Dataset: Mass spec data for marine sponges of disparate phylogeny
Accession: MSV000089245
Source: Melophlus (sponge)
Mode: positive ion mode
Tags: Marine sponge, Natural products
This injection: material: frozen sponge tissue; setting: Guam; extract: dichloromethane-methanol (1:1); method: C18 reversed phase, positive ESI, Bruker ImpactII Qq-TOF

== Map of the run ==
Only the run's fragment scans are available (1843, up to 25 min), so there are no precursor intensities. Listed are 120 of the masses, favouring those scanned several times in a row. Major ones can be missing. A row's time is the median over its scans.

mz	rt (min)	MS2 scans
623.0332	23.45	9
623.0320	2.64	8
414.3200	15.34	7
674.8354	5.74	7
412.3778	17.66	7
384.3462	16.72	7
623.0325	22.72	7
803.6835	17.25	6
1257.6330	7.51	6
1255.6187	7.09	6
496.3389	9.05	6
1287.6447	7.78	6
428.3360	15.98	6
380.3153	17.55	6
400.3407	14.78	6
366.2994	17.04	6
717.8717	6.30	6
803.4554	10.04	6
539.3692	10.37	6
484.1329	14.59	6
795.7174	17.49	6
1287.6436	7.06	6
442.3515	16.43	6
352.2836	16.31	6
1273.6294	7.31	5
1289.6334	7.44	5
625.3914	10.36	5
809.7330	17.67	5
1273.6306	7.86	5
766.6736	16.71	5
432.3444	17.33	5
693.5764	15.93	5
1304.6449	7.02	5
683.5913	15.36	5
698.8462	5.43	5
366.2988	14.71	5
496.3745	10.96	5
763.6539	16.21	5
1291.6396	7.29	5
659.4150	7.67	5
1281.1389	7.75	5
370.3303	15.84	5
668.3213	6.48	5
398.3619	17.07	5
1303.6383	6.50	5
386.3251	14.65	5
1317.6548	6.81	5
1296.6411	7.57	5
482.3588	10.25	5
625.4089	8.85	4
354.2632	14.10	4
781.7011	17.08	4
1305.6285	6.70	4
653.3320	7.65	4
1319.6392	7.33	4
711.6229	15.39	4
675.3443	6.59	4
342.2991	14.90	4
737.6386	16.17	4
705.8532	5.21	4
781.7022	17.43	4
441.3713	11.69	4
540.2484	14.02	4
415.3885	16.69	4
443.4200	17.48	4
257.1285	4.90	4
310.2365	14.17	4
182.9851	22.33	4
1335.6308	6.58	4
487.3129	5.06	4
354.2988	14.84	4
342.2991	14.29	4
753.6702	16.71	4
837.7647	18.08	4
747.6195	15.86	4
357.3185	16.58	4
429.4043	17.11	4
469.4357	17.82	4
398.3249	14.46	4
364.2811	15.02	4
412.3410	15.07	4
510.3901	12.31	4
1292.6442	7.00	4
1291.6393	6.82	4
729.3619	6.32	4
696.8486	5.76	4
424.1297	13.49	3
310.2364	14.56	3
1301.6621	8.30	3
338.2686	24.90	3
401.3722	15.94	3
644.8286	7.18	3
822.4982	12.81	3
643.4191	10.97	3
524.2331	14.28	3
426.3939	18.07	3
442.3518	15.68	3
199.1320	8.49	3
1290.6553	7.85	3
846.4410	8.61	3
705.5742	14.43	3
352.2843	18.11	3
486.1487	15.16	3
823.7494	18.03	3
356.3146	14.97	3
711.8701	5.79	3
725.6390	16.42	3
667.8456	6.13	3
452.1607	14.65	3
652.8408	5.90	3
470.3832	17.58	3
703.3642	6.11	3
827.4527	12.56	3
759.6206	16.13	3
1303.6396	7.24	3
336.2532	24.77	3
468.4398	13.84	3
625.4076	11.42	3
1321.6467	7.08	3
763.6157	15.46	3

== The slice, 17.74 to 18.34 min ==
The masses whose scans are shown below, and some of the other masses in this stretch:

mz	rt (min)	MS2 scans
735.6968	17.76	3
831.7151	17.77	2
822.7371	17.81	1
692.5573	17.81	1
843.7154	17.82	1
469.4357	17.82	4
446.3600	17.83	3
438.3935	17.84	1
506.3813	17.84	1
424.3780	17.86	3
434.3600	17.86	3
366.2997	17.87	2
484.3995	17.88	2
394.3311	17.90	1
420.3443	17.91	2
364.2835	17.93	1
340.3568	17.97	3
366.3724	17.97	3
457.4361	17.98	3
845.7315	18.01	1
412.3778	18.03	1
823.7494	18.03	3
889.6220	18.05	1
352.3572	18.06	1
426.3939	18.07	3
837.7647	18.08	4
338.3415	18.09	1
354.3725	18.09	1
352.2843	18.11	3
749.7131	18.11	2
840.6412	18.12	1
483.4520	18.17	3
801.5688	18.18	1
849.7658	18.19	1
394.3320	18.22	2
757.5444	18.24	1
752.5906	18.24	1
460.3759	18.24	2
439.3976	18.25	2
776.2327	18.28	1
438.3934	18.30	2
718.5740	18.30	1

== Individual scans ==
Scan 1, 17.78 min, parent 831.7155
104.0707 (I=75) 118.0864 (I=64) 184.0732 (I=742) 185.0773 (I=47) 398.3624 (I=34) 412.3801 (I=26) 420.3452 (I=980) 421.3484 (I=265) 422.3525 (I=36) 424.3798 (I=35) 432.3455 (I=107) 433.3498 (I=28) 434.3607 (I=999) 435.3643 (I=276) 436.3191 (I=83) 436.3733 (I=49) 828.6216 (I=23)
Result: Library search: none. No formula scored well. Small ions: 118.0864 C5H12NO2+, 104.0707 C4H10NO2+.

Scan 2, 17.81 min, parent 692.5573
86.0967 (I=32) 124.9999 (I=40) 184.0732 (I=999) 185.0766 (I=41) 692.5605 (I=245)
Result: [M+H]+ of PC O-30:0, C38H78NO7P. (p = 0.97).
Peak assignments: 124.9999 C2H6O4P+; 184.0732 C5H15NO4P+; 692.5605 C38H79NO7P+ precursor

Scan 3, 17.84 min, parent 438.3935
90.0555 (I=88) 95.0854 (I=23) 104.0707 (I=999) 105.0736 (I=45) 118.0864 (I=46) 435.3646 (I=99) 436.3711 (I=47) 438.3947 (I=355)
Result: Probably FA 22:1 amide of valine, C27H51NO3, as [M+H]+. (p = 0.82).
Peak assignments: 90.0555 C3H8NO2+; 104.0707 C4H10NO2+; 118.0864 C5H12NO2+; 438.3947 C27H52NO3+ precursor

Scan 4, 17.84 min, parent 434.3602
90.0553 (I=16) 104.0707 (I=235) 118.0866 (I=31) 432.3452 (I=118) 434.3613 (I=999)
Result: C25H49NNaO3+; most likely C25H49NO3 as [M+Na]+. No structure assigned. Another ion of the same compound would help confirm this. (p = 0.92).
Peak assignments: 90.0553 C3H8NO2+; 104.0707 C4H10NO2+; 118.0866 C5H12NO2+; 434.3613 C25H49NNaO3+ precursor

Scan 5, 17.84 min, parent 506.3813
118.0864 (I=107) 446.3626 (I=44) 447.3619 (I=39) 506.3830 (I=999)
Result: Tentative composition C28H53NNaO5+. Another ion of the same compound would help confirm this. (p = 0.59).
Peak assignments: 118.0864 C5H12NO2+; 446.3626 C28H48NO3+; 506.3830 C28H53NNaO5+ precursor

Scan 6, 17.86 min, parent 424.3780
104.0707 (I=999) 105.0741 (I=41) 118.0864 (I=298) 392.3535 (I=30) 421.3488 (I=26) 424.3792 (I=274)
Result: Tentative composition C26H50NO3+. (p = 0.57). Likely class: Carboxylic acids and derivatives.
Peak assignments: 104.0707 C4H10NO2+; 118.0864 C5H12NO2+; 424.3792 C26H50NO3+ precursor

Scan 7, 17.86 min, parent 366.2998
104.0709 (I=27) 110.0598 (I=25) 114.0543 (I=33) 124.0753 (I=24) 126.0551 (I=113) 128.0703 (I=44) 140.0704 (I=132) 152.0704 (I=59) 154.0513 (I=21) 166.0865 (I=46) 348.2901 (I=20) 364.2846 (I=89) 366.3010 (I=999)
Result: [M+H]+ of C22H39NO3; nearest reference C(CCCCCCCC)CCCCCCC(=O)c1c(O)c(C)n(C)c1O, or a close isomer. Chain, branch and double-bond positions are not determined.
Peak assignments: 110.0598 C6H8NO+; 114.0543 C5H8NO2+; 124.0753 C7H10NO+; 126.0551 C6H8NO2+; 128.0703 C6H10NO2+; 140.0704 C7H10NO2+; 152.0704 C8H10NO2+; 166.0865 C9H12NO2+; 348.2901 C22H38NO2+ (H2O lost); 366.3010 C22H40NO3+ precursor

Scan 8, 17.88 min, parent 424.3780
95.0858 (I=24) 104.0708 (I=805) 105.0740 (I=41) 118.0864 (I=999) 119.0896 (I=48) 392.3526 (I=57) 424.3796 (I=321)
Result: Tentative composition C26H50NO3+. (p = 0.57).
Peak assignments: 104.0708 C4H10NO2+; 118.0864 C5H12NO2+; 392.3526 C25H46NO2+ (CH4O lost); 424.3796 C26H50NO3+ precursor

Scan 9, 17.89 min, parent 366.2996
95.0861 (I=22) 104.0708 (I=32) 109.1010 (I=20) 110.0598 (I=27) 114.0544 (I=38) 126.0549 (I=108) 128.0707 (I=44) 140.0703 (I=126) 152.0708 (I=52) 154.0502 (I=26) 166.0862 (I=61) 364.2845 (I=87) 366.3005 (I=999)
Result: [M+H]+ of C22H39NO3; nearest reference C(CCCCCCCCCCCCC)CC(=O)c1c(O)c(C)n(C)c1O, or a close isomer. Chain, branch and double-bond positions are not determined.
Peak assignments: 95.0861 C7H11+; 109.1010 C8H13+; 110.0598 C6H8NO+; 114.0544 C5H8NO2+; 126.0549 C6H8NO2+; 128.0707 C6H10NO2+; 140.0703 C7H10NO2+; 152.0708 C8H10NO2+; 166.0862 C9H12NO2+; 366.3005 C22H40NO3+ precursor

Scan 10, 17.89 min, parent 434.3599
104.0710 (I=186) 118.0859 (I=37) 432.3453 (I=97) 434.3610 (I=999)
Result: C25H49NNaO3+; most likely C25H49NO3 as [M+Na]+. No structure assigned. Another ion of the same compound would help confirm this. (p = 0.92).
Peak assignments: 104.0710 C4H10NO2+; 118.0859 C5H12NO2+; 434.3610 C25H49NNaO3+ precursor

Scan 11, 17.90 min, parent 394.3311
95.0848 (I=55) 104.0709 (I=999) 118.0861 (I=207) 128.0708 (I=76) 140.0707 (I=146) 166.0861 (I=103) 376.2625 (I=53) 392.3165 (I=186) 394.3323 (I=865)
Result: C24H44NO3+; most likely C24H43NO3 as [M+H]+. No structure assigned. (p = 0.73).
Peak assignments: 95.0848 C7H11+; 104.0709 C4H10NO2+; 118.0861 C5H12NO2+; 128.0708 C6H10NO2+; 140.0707 C7H10NO2+; 166.0861 C9H12NO2+; 394.3323 C24H44NO3+ precursor

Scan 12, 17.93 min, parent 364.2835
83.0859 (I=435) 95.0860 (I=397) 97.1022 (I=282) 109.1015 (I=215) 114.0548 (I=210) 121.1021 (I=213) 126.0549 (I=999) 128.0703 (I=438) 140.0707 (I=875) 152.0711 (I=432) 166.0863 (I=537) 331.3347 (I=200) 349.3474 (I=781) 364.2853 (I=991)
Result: The ion is C22H38NO3+. (p = 0.99).
Peak assignments: 83.0859 C6H11+; 95.0860 C7H11+; 109.1015 C8H13+; 114.0548 C5H8NO2+; 126.0549 C6H8NO2+; 128.0703 C6H10NO2+; 140.0707 C7H10NO2+; 152.0711 C8H10NO2+; 166.0863 C9H12NO2+; 364.2853 C22H38NO3+ precursor

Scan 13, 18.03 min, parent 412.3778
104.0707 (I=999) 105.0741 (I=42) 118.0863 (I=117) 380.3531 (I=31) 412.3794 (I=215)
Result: The ion is C25H50NO3+. (p = 0.99).
Peak assignments: 104.0707 C4H10NO2+; 118.0863 C5H12NO2+; 412.3794 C25H50NO3+ precursor

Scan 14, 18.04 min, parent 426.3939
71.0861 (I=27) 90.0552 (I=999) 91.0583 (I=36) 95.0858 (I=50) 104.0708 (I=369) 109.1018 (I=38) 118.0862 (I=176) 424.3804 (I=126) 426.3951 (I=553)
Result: C26H52NO3+; most likely C26H51NO3 as [M+H]+. No structure assigned. (p = 0.94).
Peak assignments: 90.0552 C3H8NO2+; 95.0858 C7H11+; 104.0708 C4H10NO2+; 118.0862 C5H12NO2+; 426.3951 C26H52NO3+ precursor

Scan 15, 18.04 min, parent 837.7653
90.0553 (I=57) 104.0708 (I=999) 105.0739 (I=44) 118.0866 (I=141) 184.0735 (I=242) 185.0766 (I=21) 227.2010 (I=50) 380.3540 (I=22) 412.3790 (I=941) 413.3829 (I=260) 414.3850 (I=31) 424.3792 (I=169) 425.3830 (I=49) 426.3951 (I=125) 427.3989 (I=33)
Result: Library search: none. No formula scored well. Small ions: 118.0866 C5H12NO2+, 104.0708 C4H10NO2+, 90.0553 C3H8NO2+.

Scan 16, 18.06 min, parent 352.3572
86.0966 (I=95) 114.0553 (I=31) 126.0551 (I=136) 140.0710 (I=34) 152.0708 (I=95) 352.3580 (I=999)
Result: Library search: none. No formula scored well. Small ions: 152.0708 C8H10NO2+, 140.0710 C7H10NO2+, 126.0551 C6H8NO2+, 114.0553 C5H8NO2+, 86.0966 C5H12N+. Possible markers: 86.0966 (leucine or isoleucine immonium).

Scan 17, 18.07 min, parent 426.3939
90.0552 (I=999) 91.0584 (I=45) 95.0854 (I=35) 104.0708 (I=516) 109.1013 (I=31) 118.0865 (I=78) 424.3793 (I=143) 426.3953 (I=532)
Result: C26H52NO3+; most likely C26H51NO3 as [M+H]+. No structure assigned. (p = 0.94). Likely class: Carboxylic acids and derivatives.
Peak assignments: 90.0552 C3H8NO2+; 104.0708 C4H10NO2+; 118.0865 C5H12NO2+; 426.3953 C26H52NO3+ precursor

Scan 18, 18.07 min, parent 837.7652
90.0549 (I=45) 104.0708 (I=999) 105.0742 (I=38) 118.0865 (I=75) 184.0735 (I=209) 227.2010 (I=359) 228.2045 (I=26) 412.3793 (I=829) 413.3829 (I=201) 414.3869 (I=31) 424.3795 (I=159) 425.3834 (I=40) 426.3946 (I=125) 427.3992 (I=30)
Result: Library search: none. No formula scored well. Small ions: 118.0865 C5H12NO2+, 104.0708 C4H10NO2+.

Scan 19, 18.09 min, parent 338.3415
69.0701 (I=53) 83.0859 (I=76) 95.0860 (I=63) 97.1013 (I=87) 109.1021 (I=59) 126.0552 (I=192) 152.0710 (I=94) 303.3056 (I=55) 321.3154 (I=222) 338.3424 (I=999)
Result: The ion is C22H44NO+. (p = 0.99).
Peak assignments: 69.0701 C5H9+; 83.0859 C6H11+; 95.0860 C7H11+; 97.1013 C7H13+; 321.3154 C22H41O+ (NH3 lost); 338.3424 C22H44NO+ precursor

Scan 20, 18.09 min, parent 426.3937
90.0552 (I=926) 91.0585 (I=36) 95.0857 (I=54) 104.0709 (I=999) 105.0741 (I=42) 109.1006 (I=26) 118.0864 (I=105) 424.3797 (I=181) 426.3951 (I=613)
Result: C26H52NO3+; most likely C26H51NO3 as [M+H]+. No structure assigned. (p = 0.94). Likely class: Carboxylic acids and derivatives.
Peak assignments: 90.0552 C3H8NO2+; 95.0857 C7H11+; 104.0709 C4H10NO2+; 118.0864 C5H12NO2+; 426.3951 C26H52NO3+ precursor

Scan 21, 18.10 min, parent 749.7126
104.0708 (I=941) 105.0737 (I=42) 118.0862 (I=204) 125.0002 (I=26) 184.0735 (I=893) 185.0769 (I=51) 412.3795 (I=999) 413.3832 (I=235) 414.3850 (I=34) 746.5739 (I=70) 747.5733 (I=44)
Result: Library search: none. Ranked ion formulas (unconfirmed): C47H93N2O4+ 0.15. Small ions: 118.0862 C5H12NO2+, 104.0708 C4H10NO2+.

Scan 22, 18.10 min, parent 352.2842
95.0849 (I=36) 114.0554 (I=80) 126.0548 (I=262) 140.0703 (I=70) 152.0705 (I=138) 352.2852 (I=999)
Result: C21H38NO3+; most likely C21H37NO3 as [M+H]+. No structure assigned. (p = 0.98). Likely class: Pyrrolidines.
Structure candidates for C21H37NO3 [M+H]+, most likely first: CC(C)CCC(C)CCCCCCCCC(O)=C1C(=O)CN(C)C1=O, p=10%; 3-(1-hydroxyhexadecylidene)-1-methylpyrrolidine-2,4-dione, CCCCCCCCCCCCCCCC(O)=C1C(=O)CN(C)C1=O, p=7%; CCC(C)CCCCCCCCCCCC(O)=C1C(=O)CN(C)C1=O, p=5%; CC(C)CCCCCCCCCCCCC(O)=C1C(=O)CN(C)C1=O, p=3%; none of these, p=75%
Peak assignments: 95.0849 C7H11+; 114.0554 C5H8NO2+; 126.0548 C6H8NO2+; 140.0703 C7H10NO2+; 152.0705 C8H10NO2+; 352.2852 C21H38NO3+ precursor

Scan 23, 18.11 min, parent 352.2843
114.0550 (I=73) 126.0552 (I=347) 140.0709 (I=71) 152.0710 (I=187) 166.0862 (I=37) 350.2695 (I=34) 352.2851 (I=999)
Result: C21H38NO3+; most likely C21H37NO3 as [M+H]+. No structure assigned. (p = 0.96).
Peak assignments: 114.0550 C5H8NO2+; 126.0552 C6H8NO2+; 140.0709 C7H10NO2+; 152.0710 C8H10NO2+; 166.0862 C9H12NO2+; 352.2851 C21H38NO3+ precursor

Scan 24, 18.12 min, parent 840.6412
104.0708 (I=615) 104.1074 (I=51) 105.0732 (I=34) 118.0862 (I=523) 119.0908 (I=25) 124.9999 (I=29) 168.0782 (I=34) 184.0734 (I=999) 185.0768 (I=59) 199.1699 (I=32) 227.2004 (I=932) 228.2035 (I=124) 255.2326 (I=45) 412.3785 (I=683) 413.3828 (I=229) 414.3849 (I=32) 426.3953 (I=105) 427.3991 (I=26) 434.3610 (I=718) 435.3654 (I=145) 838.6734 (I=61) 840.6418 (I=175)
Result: PC 40:3, C48H90NO8P, [M+H]+; phosphatidylcholine by its class-specific fragments. Sum composition; the individual chains are not resolved.
Peak assignments: 104.0708 C4H10NO2+; 104.1074 C5H14NO+; 118.0862 C5H12NO2+; 184.0734 C5H15NO4P+; 227.2004 C14H27O2+; 412.3785 C25H50NO3+; 426.3953 C26H52NO3+; 434.3610 C27H48NO3+; 840.6418 C48H91NO8P+ precursor

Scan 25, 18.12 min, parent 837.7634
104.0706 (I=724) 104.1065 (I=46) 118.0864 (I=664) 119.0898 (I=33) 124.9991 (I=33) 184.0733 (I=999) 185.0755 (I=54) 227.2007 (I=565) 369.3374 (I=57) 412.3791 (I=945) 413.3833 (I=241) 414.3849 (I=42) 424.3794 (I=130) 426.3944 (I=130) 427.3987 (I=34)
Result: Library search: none. No formula scored well. Small ions: 118.0864 C5H12NO2+, 104.0706 C4H10NO2+.

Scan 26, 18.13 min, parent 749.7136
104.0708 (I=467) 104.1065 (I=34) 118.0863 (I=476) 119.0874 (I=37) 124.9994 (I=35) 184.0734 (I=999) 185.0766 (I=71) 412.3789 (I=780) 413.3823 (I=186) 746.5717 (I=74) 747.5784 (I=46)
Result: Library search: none. Ranked ion formulas (unconfirmed): C47H93N2O4+ 0.10. Small ions: 118.0863 C5H12NO2+, 104.0708 C4H10NO2+.

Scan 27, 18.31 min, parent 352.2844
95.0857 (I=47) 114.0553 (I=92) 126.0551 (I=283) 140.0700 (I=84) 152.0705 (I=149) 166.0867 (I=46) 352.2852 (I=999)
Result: C21H38NO3+; most likely C21H37NO3 as [M+H]+. No structure assigned. (p = 0.96).
Peak assignments: 95.0857 C7H11+; 114.0553 C5H8NO2+; 126.0551 C6H8NO2+; 140.0700 C7H10NO2+; 152.0705 C8H10NO2+; 166.0867 C9H12NO2+; 352.2852 C21H38NO3+ precursor

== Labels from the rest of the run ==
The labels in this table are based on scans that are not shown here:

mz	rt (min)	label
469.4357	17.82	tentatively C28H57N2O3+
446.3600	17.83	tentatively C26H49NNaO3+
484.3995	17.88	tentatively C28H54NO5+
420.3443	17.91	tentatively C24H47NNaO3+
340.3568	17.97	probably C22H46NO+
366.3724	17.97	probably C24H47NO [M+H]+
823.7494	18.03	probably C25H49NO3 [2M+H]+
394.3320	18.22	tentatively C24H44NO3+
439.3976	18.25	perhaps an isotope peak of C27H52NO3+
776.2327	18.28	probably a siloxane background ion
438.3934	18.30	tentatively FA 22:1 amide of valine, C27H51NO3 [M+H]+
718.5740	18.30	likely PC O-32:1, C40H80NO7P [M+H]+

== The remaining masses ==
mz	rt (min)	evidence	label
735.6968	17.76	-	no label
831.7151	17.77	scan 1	no label
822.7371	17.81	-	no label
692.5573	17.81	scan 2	PC O-30:0, C38H78NO7P [M+H]+
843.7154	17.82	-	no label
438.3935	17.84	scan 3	likely FA 22:1 amide of valine, C27H51NO3 [M+H]+
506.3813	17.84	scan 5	tentatively C28H53NNaO5+
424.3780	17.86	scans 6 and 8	tentatively C26H50NO3+
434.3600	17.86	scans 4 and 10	probably C25H49NO3 [M+Na]+
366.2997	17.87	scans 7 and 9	tentatively CCCCCCCCCCCCCCCC(=O)c1c(O)c(C)n(C)c1O or an isomer, C22H39NO3 [M+H]+
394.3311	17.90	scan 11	probably C24H43NO3 [M+H]+
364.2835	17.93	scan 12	C22H38NO3+
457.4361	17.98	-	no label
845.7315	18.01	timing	probably [2M+Na]+ of the molecule that gives 823.7494 (C25H49NO3)
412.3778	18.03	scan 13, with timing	probably [M+H]+ of the molecule that gives 823.7494 (C25H49NO3)
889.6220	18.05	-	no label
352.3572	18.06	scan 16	no label
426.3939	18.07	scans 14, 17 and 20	probably C26H51NO3 [M+H]+
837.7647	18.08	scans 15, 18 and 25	no label
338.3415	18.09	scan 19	C22H44NO+
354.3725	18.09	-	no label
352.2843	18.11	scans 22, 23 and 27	probably C21H37NO3 [M+H]+
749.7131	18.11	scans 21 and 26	no label
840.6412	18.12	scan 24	PC 40:3, C48H90NO8P [M+H]+
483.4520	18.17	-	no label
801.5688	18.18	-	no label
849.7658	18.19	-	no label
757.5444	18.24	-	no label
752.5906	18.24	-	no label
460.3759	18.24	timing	probably [M+Na]+ of the molecule that gives 438.3934 (tentatively FA 22:1 amide of valine)

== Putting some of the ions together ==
- At 18.03 min, 3 masses probably come from one molecule, C25H49NO3: 823.7494 [2M+H]+, 412.3778 [M+H]+ and 845.7315 [2M+Na]+.
- At 18.30 min, 2 masses probably come from one molecule, tentatively FA 22:1 amide of valine (C27H51NO3): 438.3934 [M+H]+ and 460.3759 [M+Na]+.